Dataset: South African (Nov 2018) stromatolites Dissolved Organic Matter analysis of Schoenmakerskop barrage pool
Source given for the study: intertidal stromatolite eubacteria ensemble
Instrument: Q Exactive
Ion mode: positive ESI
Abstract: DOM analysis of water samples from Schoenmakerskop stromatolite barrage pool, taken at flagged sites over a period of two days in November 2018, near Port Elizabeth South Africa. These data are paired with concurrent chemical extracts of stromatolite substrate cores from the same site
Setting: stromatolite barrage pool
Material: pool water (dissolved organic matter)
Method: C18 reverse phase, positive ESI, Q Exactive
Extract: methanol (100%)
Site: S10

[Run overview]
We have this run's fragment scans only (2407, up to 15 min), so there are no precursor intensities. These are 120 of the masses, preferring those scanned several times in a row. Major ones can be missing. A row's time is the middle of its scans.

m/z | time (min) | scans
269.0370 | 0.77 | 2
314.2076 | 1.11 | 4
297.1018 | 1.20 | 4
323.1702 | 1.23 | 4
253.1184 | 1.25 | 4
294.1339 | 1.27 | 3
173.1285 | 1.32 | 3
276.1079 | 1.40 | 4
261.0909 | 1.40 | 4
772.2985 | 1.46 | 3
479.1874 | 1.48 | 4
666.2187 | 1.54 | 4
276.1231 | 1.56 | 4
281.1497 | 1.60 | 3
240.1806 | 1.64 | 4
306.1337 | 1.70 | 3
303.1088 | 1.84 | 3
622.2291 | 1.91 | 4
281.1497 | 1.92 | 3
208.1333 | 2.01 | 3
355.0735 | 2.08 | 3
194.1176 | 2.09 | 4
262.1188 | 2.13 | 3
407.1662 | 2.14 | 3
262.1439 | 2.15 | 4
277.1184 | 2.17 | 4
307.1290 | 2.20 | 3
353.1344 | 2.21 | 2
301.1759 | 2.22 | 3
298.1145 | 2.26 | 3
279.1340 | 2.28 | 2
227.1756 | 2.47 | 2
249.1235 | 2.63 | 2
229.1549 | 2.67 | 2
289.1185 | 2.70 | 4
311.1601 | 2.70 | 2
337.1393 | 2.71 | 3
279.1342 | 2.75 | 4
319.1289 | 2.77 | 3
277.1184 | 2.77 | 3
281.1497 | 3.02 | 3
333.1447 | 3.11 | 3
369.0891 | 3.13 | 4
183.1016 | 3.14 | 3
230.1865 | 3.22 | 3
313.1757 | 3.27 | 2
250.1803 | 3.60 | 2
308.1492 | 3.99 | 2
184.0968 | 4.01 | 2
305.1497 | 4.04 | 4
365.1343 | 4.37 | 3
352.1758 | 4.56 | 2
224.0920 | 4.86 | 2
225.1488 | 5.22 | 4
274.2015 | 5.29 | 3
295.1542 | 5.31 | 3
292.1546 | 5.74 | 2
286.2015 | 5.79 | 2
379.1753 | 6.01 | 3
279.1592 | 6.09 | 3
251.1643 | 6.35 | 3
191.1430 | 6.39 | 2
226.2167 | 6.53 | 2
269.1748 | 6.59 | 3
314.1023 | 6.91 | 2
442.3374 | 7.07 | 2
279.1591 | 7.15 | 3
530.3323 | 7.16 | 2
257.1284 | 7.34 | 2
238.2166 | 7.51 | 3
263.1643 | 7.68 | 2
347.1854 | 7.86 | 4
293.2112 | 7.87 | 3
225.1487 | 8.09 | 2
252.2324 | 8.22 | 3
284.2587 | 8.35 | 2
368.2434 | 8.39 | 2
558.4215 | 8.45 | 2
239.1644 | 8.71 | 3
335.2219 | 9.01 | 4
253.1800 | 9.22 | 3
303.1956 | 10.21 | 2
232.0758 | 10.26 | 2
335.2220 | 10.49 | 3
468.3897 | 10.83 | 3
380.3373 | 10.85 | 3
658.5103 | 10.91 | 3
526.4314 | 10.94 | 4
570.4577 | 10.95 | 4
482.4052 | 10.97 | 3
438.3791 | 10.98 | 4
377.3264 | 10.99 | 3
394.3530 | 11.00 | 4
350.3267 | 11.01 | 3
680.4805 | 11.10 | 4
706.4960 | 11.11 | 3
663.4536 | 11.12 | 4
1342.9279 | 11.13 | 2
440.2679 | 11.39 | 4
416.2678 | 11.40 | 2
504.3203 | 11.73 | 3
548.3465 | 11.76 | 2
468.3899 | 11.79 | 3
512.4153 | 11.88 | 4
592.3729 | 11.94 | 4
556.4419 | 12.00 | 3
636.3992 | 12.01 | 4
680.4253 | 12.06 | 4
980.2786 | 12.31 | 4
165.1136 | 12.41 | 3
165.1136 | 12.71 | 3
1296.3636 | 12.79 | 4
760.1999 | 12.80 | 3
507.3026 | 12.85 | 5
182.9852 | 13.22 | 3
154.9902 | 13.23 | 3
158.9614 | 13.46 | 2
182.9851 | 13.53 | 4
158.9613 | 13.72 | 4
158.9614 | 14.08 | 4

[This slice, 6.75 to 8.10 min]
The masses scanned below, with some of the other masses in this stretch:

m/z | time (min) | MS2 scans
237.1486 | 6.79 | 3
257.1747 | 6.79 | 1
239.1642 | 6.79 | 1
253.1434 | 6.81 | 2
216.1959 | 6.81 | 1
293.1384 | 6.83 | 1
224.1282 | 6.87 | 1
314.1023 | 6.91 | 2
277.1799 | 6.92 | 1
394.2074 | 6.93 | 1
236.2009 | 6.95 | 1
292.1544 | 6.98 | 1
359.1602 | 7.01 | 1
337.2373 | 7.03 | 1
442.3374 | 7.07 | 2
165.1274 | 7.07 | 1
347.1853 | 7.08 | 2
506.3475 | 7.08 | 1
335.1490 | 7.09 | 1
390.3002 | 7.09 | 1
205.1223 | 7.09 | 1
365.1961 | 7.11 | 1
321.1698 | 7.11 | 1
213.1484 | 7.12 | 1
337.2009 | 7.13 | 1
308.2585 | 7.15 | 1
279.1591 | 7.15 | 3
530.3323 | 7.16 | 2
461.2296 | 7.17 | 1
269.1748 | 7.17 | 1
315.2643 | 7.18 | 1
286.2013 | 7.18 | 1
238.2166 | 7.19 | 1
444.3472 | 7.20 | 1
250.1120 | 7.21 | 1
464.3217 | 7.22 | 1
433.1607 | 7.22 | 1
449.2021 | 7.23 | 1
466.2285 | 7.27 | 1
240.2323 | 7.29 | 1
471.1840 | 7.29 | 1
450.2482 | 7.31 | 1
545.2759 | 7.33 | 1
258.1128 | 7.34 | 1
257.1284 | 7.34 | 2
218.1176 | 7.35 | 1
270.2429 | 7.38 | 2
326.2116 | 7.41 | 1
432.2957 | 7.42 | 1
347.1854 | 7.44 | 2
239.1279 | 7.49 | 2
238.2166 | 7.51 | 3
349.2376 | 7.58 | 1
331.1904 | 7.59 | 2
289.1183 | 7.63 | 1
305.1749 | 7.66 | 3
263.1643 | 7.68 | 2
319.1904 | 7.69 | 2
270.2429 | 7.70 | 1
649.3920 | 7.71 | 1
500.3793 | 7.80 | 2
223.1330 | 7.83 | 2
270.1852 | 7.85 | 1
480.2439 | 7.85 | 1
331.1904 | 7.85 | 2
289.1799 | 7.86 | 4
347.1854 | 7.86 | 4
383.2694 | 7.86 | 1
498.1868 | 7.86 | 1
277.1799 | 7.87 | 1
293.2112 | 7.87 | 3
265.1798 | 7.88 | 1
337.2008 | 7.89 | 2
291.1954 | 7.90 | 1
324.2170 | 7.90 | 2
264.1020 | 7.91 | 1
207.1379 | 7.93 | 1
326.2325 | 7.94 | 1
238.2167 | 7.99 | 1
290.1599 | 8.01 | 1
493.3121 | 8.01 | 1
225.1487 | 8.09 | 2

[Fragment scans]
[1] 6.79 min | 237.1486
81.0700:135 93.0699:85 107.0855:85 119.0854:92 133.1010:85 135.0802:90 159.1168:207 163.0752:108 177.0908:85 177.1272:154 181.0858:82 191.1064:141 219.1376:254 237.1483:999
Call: The ion is C14H21O3+.
Fragment ions:
  237.1483: C14H21O3+ (precursor)
  219.1376: C14H19O2+
  191.1064: C12H15O2+
  181.0858: C10H13O3+
  177.1272: C12H17O+
  177.0908: C11H13O2+
  163.0752: C10H11O2+
  159.1168: C12H15+
  135.0802: C9H11O+
  133.1010: C10H13+
  119.0854: C9H11+
  107.0855: C8H11+
  93.0699: C7H9+
  81.0700: C6H9+

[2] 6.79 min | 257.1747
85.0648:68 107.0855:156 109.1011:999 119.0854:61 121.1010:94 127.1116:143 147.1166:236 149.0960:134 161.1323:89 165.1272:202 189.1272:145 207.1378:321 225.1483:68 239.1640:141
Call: Likely formula C14H24O4 ([M+H]+, ion C14H25O4+).
Fragment ions:
  239.1640: C14H23O3+
  225.1483: C13H21O3+
  207.1378: C13H19O2+
  189.1272: C13H17O+
  165.1272: C11H17O+
  161.1323: C12H17+
  147.1166: C11H15+
  127.1116: C8H15O+
  119.0854: C9H11+
  109.1011: C8H13+
  107.0855: C8H11+
  85.0648: C5H9O+

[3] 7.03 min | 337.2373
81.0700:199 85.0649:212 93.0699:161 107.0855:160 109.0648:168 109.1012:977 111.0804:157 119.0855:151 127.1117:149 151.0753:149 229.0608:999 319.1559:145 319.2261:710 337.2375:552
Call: The ion is C20H33O4+.
Fragment ions:
  337.2375: C20H33O4+ (precursor)
  319.2261: C20H31O3+
  151.0753: C9H11O2+
  127.1117: C8H15O+
  119.0855: C9H11+
  111.0804: C7H11O+
  109.1012: C8H13+
  109.0648: C7H9O+
  107.0855: C8H11+
  93.0699: C7H9+
  85.0649: C5H9O+
  81.0700: C6H9+

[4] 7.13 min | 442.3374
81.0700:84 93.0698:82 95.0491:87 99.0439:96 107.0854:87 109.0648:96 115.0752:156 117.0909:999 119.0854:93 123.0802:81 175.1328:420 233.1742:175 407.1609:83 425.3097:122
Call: Likely PPG (7), CC(O)COC(C)COC(C)COC(C)COC(C)COC(C)COC(C)CO or a close isomer (C21H44O8, [M+NH4]+).
Structure candidates for C21H44O8 [M+NH4]+, most likely first:
  43% PPG (7), CC(O)COC(C)COC(C)COC(C)COC(C)COC(C)COC(C)CO
  10% OCCCOCCCOCCCOCCCOCCCOCCCOCCCO
  7% CC(O)COCC(C)OCC(C)OCC(C)OCC(C)OCC(C)OCC(C)O
  40% none of these
Fragment ions:
  425.3097: C21H45O8+
  233.1742: C12H25O4+
  175.1328: C9H19O3+
  123.0802: C8H11O+
  119.0854: C9H11+
  117.0909: C6H13O2+
  115.0752: C6H11O2+
  109.0648: C7H9O+
  107.0854: C8H11+
  99.0439: C5H7O2+
  95.0491: C6H7O+
  93.0698: C7H9+
  81.0700: C6H9+

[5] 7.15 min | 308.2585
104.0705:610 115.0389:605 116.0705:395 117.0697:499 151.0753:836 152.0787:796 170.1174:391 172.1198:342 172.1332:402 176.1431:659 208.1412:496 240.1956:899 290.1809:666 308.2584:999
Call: Ion formula probably C19H34NO2+.
Fragment ions:
  308.2584: C19H34NO2+ (precursor)
  240.1956: C14H26NO2+
  176.1431: C12H18N+
  172.1332: C9H18NO2+
  170.1174: C9H16NO2+
  151.0753: C9H11O2+
  117.0697: C9H9+
  116.0705: C5H10NO2+
  104.0705: C4H10NO2+

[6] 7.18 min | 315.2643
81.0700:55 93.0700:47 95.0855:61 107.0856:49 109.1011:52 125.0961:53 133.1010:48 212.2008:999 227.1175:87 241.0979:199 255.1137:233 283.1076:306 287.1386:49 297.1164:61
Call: Likely formula C17H34N2O3 ([M+H]+, ion C17H35N2O3+).
Fragment ions:
  212.2008: C13H26NO+
  133.1010: C10H13+
  125.0961: C8H13O+
  109.1011: C8H13+
  107.0856: C8H11+
  95.0855: C7H11+
  93.0700: C7H9+
  81.0700: C6H9+

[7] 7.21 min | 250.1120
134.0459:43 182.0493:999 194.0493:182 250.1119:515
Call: [M+H]+ of C11H15N5S; best candidate, uncertain: N-(3-methylbut-2-enyl)-2-methylsulfanyl-7H-purin-6-amine, CSc1nc(NCC=C(C)C)c2[nH]cnc2n1.
Structure candidates for C11H15N5S [M+H]+, most likely first:
  61% N-(3-methylbut-2-enyl)-2-methylsulfanyl-7H-purin-6-amine, CSc1nc(NCC=C(C)C)c2[nH]cnc2n1
  39% none of these
Fragment ions:
  250.1119: C11H16N5S+ (precursor)
  194.0493: C7H8N5S+
  182.0493: C6H8N5S+
  134.0459: C5H4N5+

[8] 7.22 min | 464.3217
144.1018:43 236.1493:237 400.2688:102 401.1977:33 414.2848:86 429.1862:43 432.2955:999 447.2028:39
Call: Ion formula probably C23H46NO8+.
Fragment ions:
  432.2955: C22H42NO7+
  414.2848: C22H40NO6+
  400.2688: C21H38NO6+
  236.1493: C10H22NO5+
  144.1018: C7H14NO2+

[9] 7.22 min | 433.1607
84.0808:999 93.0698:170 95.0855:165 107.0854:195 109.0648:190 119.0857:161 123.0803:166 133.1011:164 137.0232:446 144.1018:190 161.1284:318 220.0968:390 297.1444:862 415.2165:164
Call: Likely formula C21H24N2O8 ([M+H]+, ion C21H25N2O8+).
Structure candidates for C21H24N2O8 [M+H]+, most likely first:
  38% methyl (2S)-2,6-bis[(2,3-dihydroxybenzoyl)amino]hexanoate, COC(=O)C(CCCCNC(=O)c1cccc(O)c1O)NC(=O)c1cccc(O)c1O
  20% 3,7-bis[(2,3-dihydroxybenzoyl)amino]heptanoic acid, O=C(O)CC(CCCCNC(=O)c1cccc(O)c1O)NC(=O)c1cccc(O)c1O
  42% none of these
Fragment ions:
  297.1444: C14H21N2O5+
  220.0968: C12H14NO3+
  161.1284: C7H17N2O2+
  144.1018: C7H14NO2+
  137.0232: C7H5O3+
  133.1011: C10H13+
  123.0803: C8H11O+
  119.0857: C9H11+
  109.0648: C7H9O+
  107.0854: C8H11+
  95.0855: C7H11+
  93.0698: C7H9+
  84.0808: C5H10N+

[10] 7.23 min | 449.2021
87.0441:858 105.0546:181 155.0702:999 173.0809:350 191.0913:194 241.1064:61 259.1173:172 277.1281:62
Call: [M+H]+ of C20H32O11; a weak lead is CC(O)CC(=O)OC(C)CC(=O)OC(C)CC(=O)OC(C)CC(=O)OC(C)CC(=O)O or something close to it. Likely class: Carboxylic acids and derivatives.
Structure candidates for C20H32O11 [M+H]+, most likely first:
  31% CC(O)CC(=O)OC(C)CC(=O)OC(C)CC(=O)OC(C)CC(=O)OC(C)CC(=O)O
  69% none of these
Fragment ions:
  277.1281: C12H21O7+
  259.1173: C12H19O6+
  241.1064: C12H17O5+
  191.0913: C8H15O5+
  173.0809: C8H13O4+
  155.0702: C8H11O3+
  105.0546: C4H9O3+
  87.0441: C4H7O2+

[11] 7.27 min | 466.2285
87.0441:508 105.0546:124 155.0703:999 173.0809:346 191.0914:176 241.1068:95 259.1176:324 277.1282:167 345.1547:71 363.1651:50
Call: Appears at about the same time as scan 10, and together they fit one molecule, C20H32O11, as [M+H]+ there and [M+NH4]+ here. [M+NH4]+ of C20H32O11, probably CC(O)CC(=O)OC(C)CC(=O)OC(C)CC(=O)OC(C)CC(=O)OC(C)CC(=O)O.
Structure candidates for C20H32O11 [M+NH4]+, most likely first:
  74% CC(O)CC(=O)OC(C)CC(=O)OC(C)CC(=O)OC(C)CC(=O)OC(C)CC(=O)O
  26% none of these
Fragment ions:
  363.1651: C16H27O9+
  345.1547: C16H25O8+
  277.1282: C12H21O7+
  259.1176: C12H19O6+
  241.1068: C12H17O5+
  191.0914: C8H15O5+
  173.0809: C8H13O4+
  155.0703: C8H11O3+
  105.0546: C4H9O3+
  87.0441: C4H7O2+

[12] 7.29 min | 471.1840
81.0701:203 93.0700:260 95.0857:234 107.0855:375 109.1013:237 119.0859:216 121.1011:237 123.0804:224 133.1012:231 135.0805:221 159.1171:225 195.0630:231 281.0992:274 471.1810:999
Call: Elutes with scan 11, and the two masses fit one molecule, C20H32O11, as [M+NH4]+ there and [M+Na]+ here. The ion is then C20H32NaO11+.
Structure candidates for C20H32O11 [M+Na]+, most likely first:
  34% CC(O)CC(=O)OC(C)CC(=O)OC(C)CC(=O)OC(C)CC(=O)OC(C)CC(=O)O
  3% COCOC(C=CC(=O)O)C(C)OC(=O)C=CC(OCOC)C(C)OC(=O)CC(C)O
  63% none of these
Fragment ions:
  471.1810: C20H32NaO11+ (precursor)
  281.0992: C12H18NaO6+
  195.0630: C8H12NaO4+
  159.1171: C12H15+
  135.0805: C9H11O+
  133.1012: C10H13+
  123.0804: C8H11O+
  119.0859: C9H11+
  109.1013: C8H13+
  107.0855: C8H11+
  95.0857: C7H11+
  93.0700: C7H9+
  81.0701: C6H9+

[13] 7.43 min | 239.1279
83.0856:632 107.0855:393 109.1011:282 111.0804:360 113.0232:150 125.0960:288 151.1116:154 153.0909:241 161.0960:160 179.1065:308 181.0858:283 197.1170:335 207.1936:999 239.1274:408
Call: Likely formula C13H18O4 ([M+H]+, ion C13H19O4+).
Fragment ions:
  239.1274: C13H19O4+ (precursor)
  197.1170: C11H17O3+
  181.0858: C10H13O3+
  179.1065: C11H15O2+
  161.0960: C11H13O+
  153.0909: C9H13O2+
  151.1116: C10H15O+
  125.0960: C8H13O+
  113.0232: C5H5O3+
  111.0804: C7H11O+
  109.1011: C8H13+
  107.0855: C8H11+
  83.0856: C6H11+

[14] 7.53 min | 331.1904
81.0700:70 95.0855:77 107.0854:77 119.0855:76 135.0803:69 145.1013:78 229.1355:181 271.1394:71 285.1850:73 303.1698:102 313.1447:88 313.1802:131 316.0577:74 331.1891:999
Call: The ion is C20H27O4+.
Fragment ions:
  331.1891: C20H27O4+ (precursor)
  313.1802: C20H25O3+
  285.1850: C19H25O2+
  145.1013: C11H13+
  135.0803: C9H11O+
  119.0855: C9H11+
  107.0854: C8H11+
  95.0855: C7H11+
  81.0700: C6H9+

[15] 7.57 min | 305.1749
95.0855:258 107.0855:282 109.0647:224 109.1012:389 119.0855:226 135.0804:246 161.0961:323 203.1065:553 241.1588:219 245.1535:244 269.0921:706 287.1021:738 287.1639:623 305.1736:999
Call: The ion is C18H25O4+.
Fragment ions:
  305.1736: C18H25O4+ (precursor)
  287.1639: C18H23O3+
  245.1535: C16H21O2+
  241.1588: C17H21O+
  203.1065: C13H15O2+
  161.0961: C11H13O+
  135.0804: C9H11O+
  119.0855: C9H11+
  109.1012: C8H13+
  109.0647: C7H9O+
  107.0855: C8H11+
  95.0855: C7H11+

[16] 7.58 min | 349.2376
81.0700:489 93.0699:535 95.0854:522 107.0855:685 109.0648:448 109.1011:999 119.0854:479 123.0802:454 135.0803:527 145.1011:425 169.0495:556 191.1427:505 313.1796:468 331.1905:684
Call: Likely formula C21H32O4 ([M+H]+, ion C21H33O4+).
Structure candidates for C21H32O4 [M+H]+, most likely first:
  7% Protomycinolide IV, CCC1OC(=O)C=CC(C)C(O)C(C)CC(C)C(=O)C=CC=CC1C
  4% COC1CCC(C)=CC2OC(=O)C(C)=C2CCC(C)=CCCC1(C)O
  89% none of these
Fragment ions:
  191.1427: C13H19O+
  169.0495: C8H9O4+
  145.1011: C11H13+
  135.0803: C9H11O+
  123.0802: C8H11O+
  119.0854: C9H11+
  109.1011: C8H13+
  109.0648: C7H9O+
  107.0855: C8H11+
  95.0854: C7H11+
  93.0699: C7H9+
  81.0700: C6H9+

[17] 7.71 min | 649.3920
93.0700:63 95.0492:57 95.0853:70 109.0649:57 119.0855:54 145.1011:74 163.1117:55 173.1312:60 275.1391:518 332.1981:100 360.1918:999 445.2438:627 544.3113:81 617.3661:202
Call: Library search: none. No formula scored well. Neutral losses: CH4O to 617.3661. By mass alone: 163.1117 C11H15O+, 145.1011 C11H13+, 119.0855 C9H11+, 109.0649 C7H9O+, 95.0853 C7H11+, 95.0492 C6H7O+, 93.0700 C7H9+.

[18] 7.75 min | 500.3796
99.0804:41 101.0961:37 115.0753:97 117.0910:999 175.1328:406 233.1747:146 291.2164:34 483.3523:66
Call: [M+NH4]+ of C24H50O9, probably PPG (8), CC(O)COC(C)COC(C)COC(C)COC(C)COC(C)COC(C)COC(C)CO.
Structure candidates for C24H50O9 [M+NH4]+, most likely first:
  77% PPG (8), CC(O)COC(C)COC(C)COC(C)COC(C)COC(C)COC(C)COC(C)CO
  5% OCCCOCCCOCCCOCCCOCCCOCCCOCCCOCCCO
  4% CC(O)COC(C)COC(C)COC(C)COCC(C)OCC(C)OCC(C)OCC(C)O
  14% none of these
Fragment ions:
  483.3523: C24H51O9+
  233.1747: C12H25O4+
  175.1328: C9H19O3+
  117.0910: C6H13O2+
  115.0753: C6H11O2+
  99.0804: C6H11O+

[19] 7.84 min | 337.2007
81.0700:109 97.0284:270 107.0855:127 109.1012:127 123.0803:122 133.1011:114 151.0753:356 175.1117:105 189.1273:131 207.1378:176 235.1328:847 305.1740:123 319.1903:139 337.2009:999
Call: The ion is C19H29O5+.
Fragment ions:
  337.2009: C19H29O5+ (precursor)
  319.1903: C19H27O4+
  305.1740: C18H25O4+
  235.1328: C14H19O3+
  207.1378: C13H19O2+
  189.1273: C13H17O+
  175.1117: C12H15O+
  151.0753: C9H11O2+
  133.1011: C10H13+
  123.0803: C8H11O+
  109.1012: C8H13+
  107.0855: C8H11+
  97.0284: C5H5O2+
  81.0700: C6H9+

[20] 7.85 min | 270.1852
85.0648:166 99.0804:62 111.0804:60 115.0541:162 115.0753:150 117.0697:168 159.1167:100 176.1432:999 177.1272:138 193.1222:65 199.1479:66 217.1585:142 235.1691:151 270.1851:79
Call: Likely formula C18H23NO ([M+H]+, ion C18H24NO+).
Fragment ions:
  270.1851: C18H24NO+ (precursor)
  217.1585: C15H21O+
  199.1479: C15H19+
  177.1272: C12H17O+
  176.1432: C12H18N+
  159.1167: C12H15+
  117.0697: C9H9+
  115.0541: C9H7+
  111.0804: C7H11O+
  99.0804: C6H11O+
  85.0648: C5H9O+

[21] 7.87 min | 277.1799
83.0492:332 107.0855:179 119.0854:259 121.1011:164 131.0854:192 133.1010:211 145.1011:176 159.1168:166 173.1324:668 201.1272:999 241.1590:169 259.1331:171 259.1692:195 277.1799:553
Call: The ion is C17H25O3+.
Fragment ions:
  277.1799: C17H25O3+ (precursor)
  259.1692: C17H23O2+
  241.1590: C17H21O+
  201.1272: C14H17O+
  173.1324: C13H17+
  159.1168: C12H15+
  145.1011: C11H13+
  133.1010: C10H13+
  131.0854: C10H11+
  119.0854: C9H11+
  107.0855: C8H11+
  83.0492: C5H7O+

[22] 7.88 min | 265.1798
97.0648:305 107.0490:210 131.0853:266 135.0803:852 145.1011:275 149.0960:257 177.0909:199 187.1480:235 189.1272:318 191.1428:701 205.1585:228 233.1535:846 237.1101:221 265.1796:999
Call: The ion is C16H25O3+.
Fragment ions:
  265.1796: C16H25O3+ (precursor)
  233.1535: C15H21O2+
  205.1585: C14H21O+
  191.1428: C13H19O+
  189.1272: C13H17O+
  187.1480: C14H19+
  177.0909: C11H13O2+
  149.0960: C10H13O+
  145.1011: C11H13+
  135.0803: C9H11O+
  131.0853: C10H11+
  107.0490: C7H7O+
  97.0648: C6H9O+

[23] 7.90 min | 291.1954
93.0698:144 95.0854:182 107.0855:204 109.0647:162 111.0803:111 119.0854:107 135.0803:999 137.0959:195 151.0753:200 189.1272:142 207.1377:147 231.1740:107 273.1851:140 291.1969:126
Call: The ion is C18H27O3+.
Fragment ions:
  291.1969: C18H27O3+ (precursor)
  273.1851: C18H25O2+
  231.1740: C16H23O+
  207.1377: C13H19O2+
  189.1272: C13H17O+
  151.0753: C9H11O2+
  137.0959: C9H13O+
  135.0803: C9H11O+
  119.0854: C9H11+
  111.0803: C7H11O+
  109.0647: C7H9O+
  107.0855: C8H11+
  95.0854: C7H11+
  93.0698: C7H9+

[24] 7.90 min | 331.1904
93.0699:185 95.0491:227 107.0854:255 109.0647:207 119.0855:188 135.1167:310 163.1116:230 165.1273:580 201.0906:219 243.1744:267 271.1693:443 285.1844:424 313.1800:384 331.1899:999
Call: The ion is C20H27O4+.
Fragment ions:
  331.1899: C20H27O4+ (precursor)
  313.1800: C20H25O3+
  285.1844: C19H25O2+
  271.1693: C18H23O2+
  243.1744: C17H23O+
  201.0906: C13H13O2+
  165.1273: C11H17O+
  163.1116: C11H15O+
  135.1167: C10H15+
  119.0855: C9H11+
  109.0647: C7H9O+
  107.0854: C8H11+
  95.0491: C6H7O+
  93.0699: C7H9+

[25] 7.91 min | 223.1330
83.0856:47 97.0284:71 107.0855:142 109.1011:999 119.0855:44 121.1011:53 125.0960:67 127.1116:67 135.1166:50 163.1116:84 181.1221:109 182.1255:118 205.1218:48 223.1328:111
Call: The ion is C13H19O3+.
Fragment ions:
  223.1328: C13H19O3+ (precursor)
  205.1218: C13H17O2+
  181.1221: C11H17O2+
  163.1116: C11H15O+
  135.1166: C10H15+
  127.1116: C8H15O+
  125.0960: C8H13O+
  119.0855: C9H11+
  109.1011: C8H13+
  107.0855: C8H11+
  97.0284: C5H5O2+
  83.0856: C6H11+

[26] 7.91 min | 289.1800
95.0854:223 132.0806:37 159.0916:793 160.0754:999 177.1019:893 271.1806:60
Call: The ion is C18H25O3+. A better scan would help confirm this. Much of the strong signal is not assigned to this ion.

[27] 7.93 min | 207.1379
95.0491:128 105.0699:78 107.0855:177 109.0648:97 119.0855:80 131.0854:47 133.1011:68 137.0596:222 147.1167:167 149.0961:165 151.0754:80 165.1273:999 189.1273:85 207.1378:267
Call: The ion is C13H19O2+.
Fragment ions:
  207.1378: C13H19O2+ (precursor)
  189.1273: C13H17O+
  165.1273: C11H17O+
  151.0754: C9H11O2+
  149.0961: C10H13O+
  147.1167: C11H15+
  137.0596: C8H9O2+
  133.1011: C10H13+
  131.0854: C10H11+
  119.0855: C9H11+
  109.0648: C7H9O+
  107.0855: C8H11+
  105.0699: C8H9+
  95.0491: C6H7O+

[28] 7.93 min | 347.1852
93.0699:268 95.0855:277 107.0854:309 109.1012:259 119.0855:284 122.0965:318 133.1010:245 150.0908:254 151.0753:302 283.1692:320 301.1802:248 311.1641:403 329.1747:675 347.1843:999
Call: The ion is C20H27O5+.
Fragment ions:
  347.1843: C20H27O5+ (precursor)
  329.1747: C20H25O4+
  311.1641: C20H23O3+
  301.1802: C19H25O3+
  283.1692: C19H23O2+
  151.0753: C9H11O2+
  133.1010: C10H13+
  119.0855: C9H11+
  109.1012: C8H13+
  107.0854: C8H11+
  95.0855: C7H11+
  93.0699: C7H9+

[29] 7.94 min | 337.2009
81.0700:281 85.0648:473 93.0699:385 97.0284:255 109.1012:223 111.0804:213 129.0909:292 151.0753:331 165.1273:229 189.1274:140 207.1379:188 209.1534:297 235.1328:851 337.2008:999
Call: The ion is C19H29O5+.
Fragment ions:
  337.2008: C19H29O5+ (precursor)
  235.1328: C14H19O3+
  209.1534: C13H21O2+
  207.1379: C13H19O2+
  189.1274: C13H17O+
  165.1273: C11H17O+
  151.0753: C9H11O2+
  129.0909: C7H13O2+
  111.0804: C7H11O+
  109.1012: C8H13+
  97.0284: C5H5O2+
  93.0699: C7H9+
  85.0648: C5H9O+
  81.0700: C6H9+

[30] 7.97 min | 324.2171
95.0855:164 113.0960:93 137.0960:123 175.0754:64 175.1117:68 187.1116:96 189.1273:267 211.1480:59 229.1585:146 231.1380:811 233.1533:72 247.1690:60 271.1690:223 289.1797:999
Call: The ion is C18H30NO4+.
Fragment ions:
  289.1797: C18H25O3+
  271.1690: C18H23O2+
  247.1690: C16H23O2+
  233.1533: C15H21O2+
  231.1380: C15H19O2+
  229.1585: C16H21O+
  211.1480: C16H19+
  189.1273: C13H17O+
  175.1117: C12H15O+
  175.0754: C11H11O2+
  137.0960: C9H13O+
  113.0960: C7H13O+
  95.0855: C7H11+

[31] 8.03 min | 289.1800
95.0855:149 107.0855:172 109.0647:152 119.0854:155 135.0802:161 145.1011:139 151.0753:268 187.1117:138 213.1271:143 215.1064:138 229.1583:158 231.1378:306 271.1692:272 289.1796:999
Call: The ion is C18H25O3+.
Fragment ions:
  289.1796: C18H25O3+ (precursor)
  271.1692: C18H23O2+
  231.1378: C15H19O2+
  229.1583: C16H21O+
  215.1064: C14H15O2+
  213.1271: C15H17O+
  187.1117: C13H15O+
  151.0753: C9H11O2+
  145.1011: C11H13+
  135.0802: C9H11O+
  119.0854: C9H11+
  109.0647: C7H9O+
  107.0855: C8H11+
  95.0855: C7H11+

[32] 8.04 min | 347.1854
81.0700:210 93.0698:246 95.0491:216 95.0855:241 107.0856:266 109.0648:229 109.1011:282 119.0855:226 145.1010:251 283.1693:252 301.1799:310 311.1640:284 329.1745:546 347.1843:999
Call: The ion is C20H27O5+.
Fragment ions:
  347.1843: C20H27O5+ (precursor)
  329.1745: C20H25O4+
  311.1640: C20H23O3+
  301.1799: C19H25O3+
  283.1693: C19H23O2+
  145.1010: C11H13+
  119.0855: C9H11+
  109.1011: C8H13+
  109.0648: C7H9O+
  107.0856: C8H11+
  95.0855: C7H11+
  95.0491: C6H7O+
  93.0698: C7H9+
  81.0700: C6H9+

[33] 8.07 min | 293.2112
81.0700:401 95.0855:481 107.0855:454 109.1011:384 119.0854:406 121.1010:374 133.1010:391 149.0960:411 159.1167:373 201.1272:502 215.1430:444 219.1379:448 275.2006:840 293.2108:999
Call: The ion is C18H29O3+.
Fragment ions:
  293.2108: C18H29O3+ (precursor)
  275.2006: C18H27O2+
  219.1379: C14H19O2+
  215.1430: C15H19O+
  159.1167: C12H15+
  149.0960: C10H13O+
  133.1010: C10H13+
  119.0854: C9H11+
  109.1011: C8H13+
  107.0855: C8H11+
  95.0855: C7H11+
  81.0700: C6H9+

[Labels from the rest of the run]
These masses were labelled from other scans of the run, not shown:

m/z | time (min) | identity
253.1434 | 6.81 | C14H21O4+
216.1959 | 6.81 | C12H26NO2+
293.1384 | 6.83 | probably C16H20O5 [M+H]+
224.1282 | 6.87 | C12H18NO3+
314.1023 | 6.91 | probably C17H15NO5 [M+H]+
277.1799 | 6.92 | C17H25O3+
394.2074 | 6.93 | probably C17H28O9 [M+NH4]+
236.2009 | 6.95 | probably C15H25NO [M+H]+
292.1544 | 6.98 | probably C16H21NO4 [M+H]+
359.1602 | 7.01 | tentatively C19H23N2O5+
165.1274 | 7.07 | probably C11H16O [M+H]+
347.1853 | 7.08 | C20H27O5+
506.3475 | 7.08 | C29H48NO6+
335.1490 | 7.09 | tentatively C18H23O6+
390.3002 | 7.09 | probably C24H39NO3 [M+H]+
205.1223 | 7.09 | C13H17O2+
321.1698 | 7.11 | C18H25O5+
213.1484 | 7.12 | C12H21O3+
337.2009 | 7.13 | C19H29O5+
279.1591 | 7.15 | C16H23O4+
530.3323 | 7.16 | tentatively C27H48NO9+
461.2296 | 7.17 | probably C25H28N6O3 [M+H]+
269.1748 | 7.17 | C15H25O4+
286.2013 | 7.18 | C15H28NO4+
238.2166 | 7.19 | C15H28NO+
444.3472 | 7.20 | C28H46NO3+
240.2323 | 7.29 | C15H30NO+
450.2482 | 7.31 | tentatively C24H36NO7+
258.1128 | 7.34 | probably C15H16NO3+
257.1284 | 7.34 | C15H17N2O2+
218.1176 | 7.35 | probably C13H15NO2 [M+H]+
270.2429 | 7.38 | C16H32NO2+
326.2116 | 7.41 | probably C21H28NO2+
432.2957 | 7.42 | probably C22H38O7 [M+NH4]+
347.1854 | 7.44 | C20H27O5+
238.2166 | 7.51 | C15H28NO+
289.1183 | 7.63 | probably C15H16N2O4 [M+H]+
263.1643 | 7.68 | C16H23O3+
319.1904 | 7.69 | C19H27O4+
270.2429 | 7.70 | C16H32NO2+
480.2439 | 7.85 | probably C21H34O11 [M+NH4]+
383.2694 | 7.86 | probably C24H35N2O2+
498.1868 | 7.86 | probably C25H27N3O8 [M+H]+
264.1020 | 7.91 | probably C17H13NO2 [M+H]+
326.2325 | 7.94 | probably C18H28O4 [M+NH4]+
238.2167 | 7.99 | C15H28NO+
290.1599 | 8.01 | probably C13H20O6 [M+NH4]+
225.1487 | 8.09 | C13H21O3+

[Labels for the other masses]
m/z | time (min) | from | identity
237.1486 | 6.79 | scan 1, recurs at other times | C14H21O3+ (perhaps background, or a peak's tail)
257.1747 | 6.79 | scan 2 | probably C14H24O4 [M+H]+
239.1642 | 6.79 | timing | probably [M+H-H2O]+ of the molecule that gives 257.1747 (C14H24O4)
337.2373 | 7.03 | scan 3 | C20H33O4+
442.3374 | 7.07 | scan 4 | likely PPG (7) or an isomer, C21H44O8 [M+NH4]+, usually a lab contaminant
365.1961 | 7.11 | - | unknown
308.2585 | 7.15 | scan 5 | tentatively C19H34NO2+
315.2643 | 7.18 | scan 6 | probably C17H34N2O3 [M+H]+
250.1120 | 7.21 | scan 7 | tentatively N-(3-methylbut-2-enyl)-2-methylsulfanyl-7H-purin-6-amine, C11H15N5S [M+H]+
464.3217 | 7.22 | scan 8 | tentatively C23H46NO8+
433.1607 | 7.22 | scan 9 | probably C21H24N2O8 [M+H]+
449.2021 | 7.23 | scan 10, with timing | probably [M+H]+ of the molecule that gives 466.2285 (C20H32O11)
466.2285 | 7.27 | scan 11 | likely CC(O)CC(=O)OC(C)CC(=O)OC(C)CC(=O)OC(C)CC(=O)OC(C)CC(=O)O, C20H32O11 [M+NH4]+
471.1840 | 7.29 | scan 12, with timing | probably [M+Na]+ of the molecule that gives 466.2285 (C20H32O11)
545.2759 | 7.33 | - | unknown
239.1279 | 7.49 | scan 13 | probably C13H18O4 [M+H]+
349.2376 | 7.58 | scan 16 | probably C21H32O4 [M+H]+
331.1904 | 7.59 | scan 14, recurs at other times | C20H27O4+ (perhaps background, or a peak's tail)
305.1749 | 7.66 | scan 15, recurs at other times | C18H25O4+ (perhaps background, or a peak's tail)
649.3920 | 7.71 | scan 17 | unknown
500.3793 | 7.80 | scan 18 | likely PPG (8), C24H50O9 [M+NH4]+, usually a lab contaminant
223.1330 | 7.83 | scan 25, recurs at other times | C13H19O3+ (perhaps background, or a peak's tail)
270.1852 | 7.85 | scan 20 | probably C18H23NO [M+H]+
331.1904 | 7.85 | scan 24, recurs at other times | C20H27O4+ (perhaps background, or a peak's tail)
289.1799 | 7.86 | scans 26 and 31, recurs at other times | probably C18H25O3+ (the spectrum may be mixed) (perhaps background, or a peak's tail)
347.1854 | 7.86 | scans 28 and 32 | C20H27O5+
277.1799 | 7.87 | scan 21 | C17H25O3+
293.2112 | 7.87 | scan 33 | C18H29O3+
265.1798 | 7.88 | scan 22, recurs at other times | C16H25O3+ (perhaps background, or a peak's tail)
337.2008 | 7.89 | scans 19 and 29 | C19H29O5+
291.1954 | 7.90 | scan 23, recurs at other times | C18H27O3+ (perhaps background, or a peak's tail)
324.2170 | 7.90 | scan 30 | C18H30NO4+
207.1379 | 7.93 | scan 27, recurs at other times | C13H19O2+ (perhaps background, or a peak's tail)
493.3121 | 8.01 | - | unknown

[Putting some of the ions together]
- At 6.79 min, 2 masses probably come from one molecule, C14H24O4: 257.1747 [M+H]+ and 239.1642 [M+H-H2O]+.
- At 7.27 min, 3 masses probably come from one molecule, likely CC(O)CC(=O)OC(C)CC(=O)OC(C)CC(=O)OC(C)CC(=O)OC(C)CC(=O)O (C20H32O11): 466.2285 [M+NH4]+, 449.2021 [M+H]+ and 471.1840 [M+Na]+.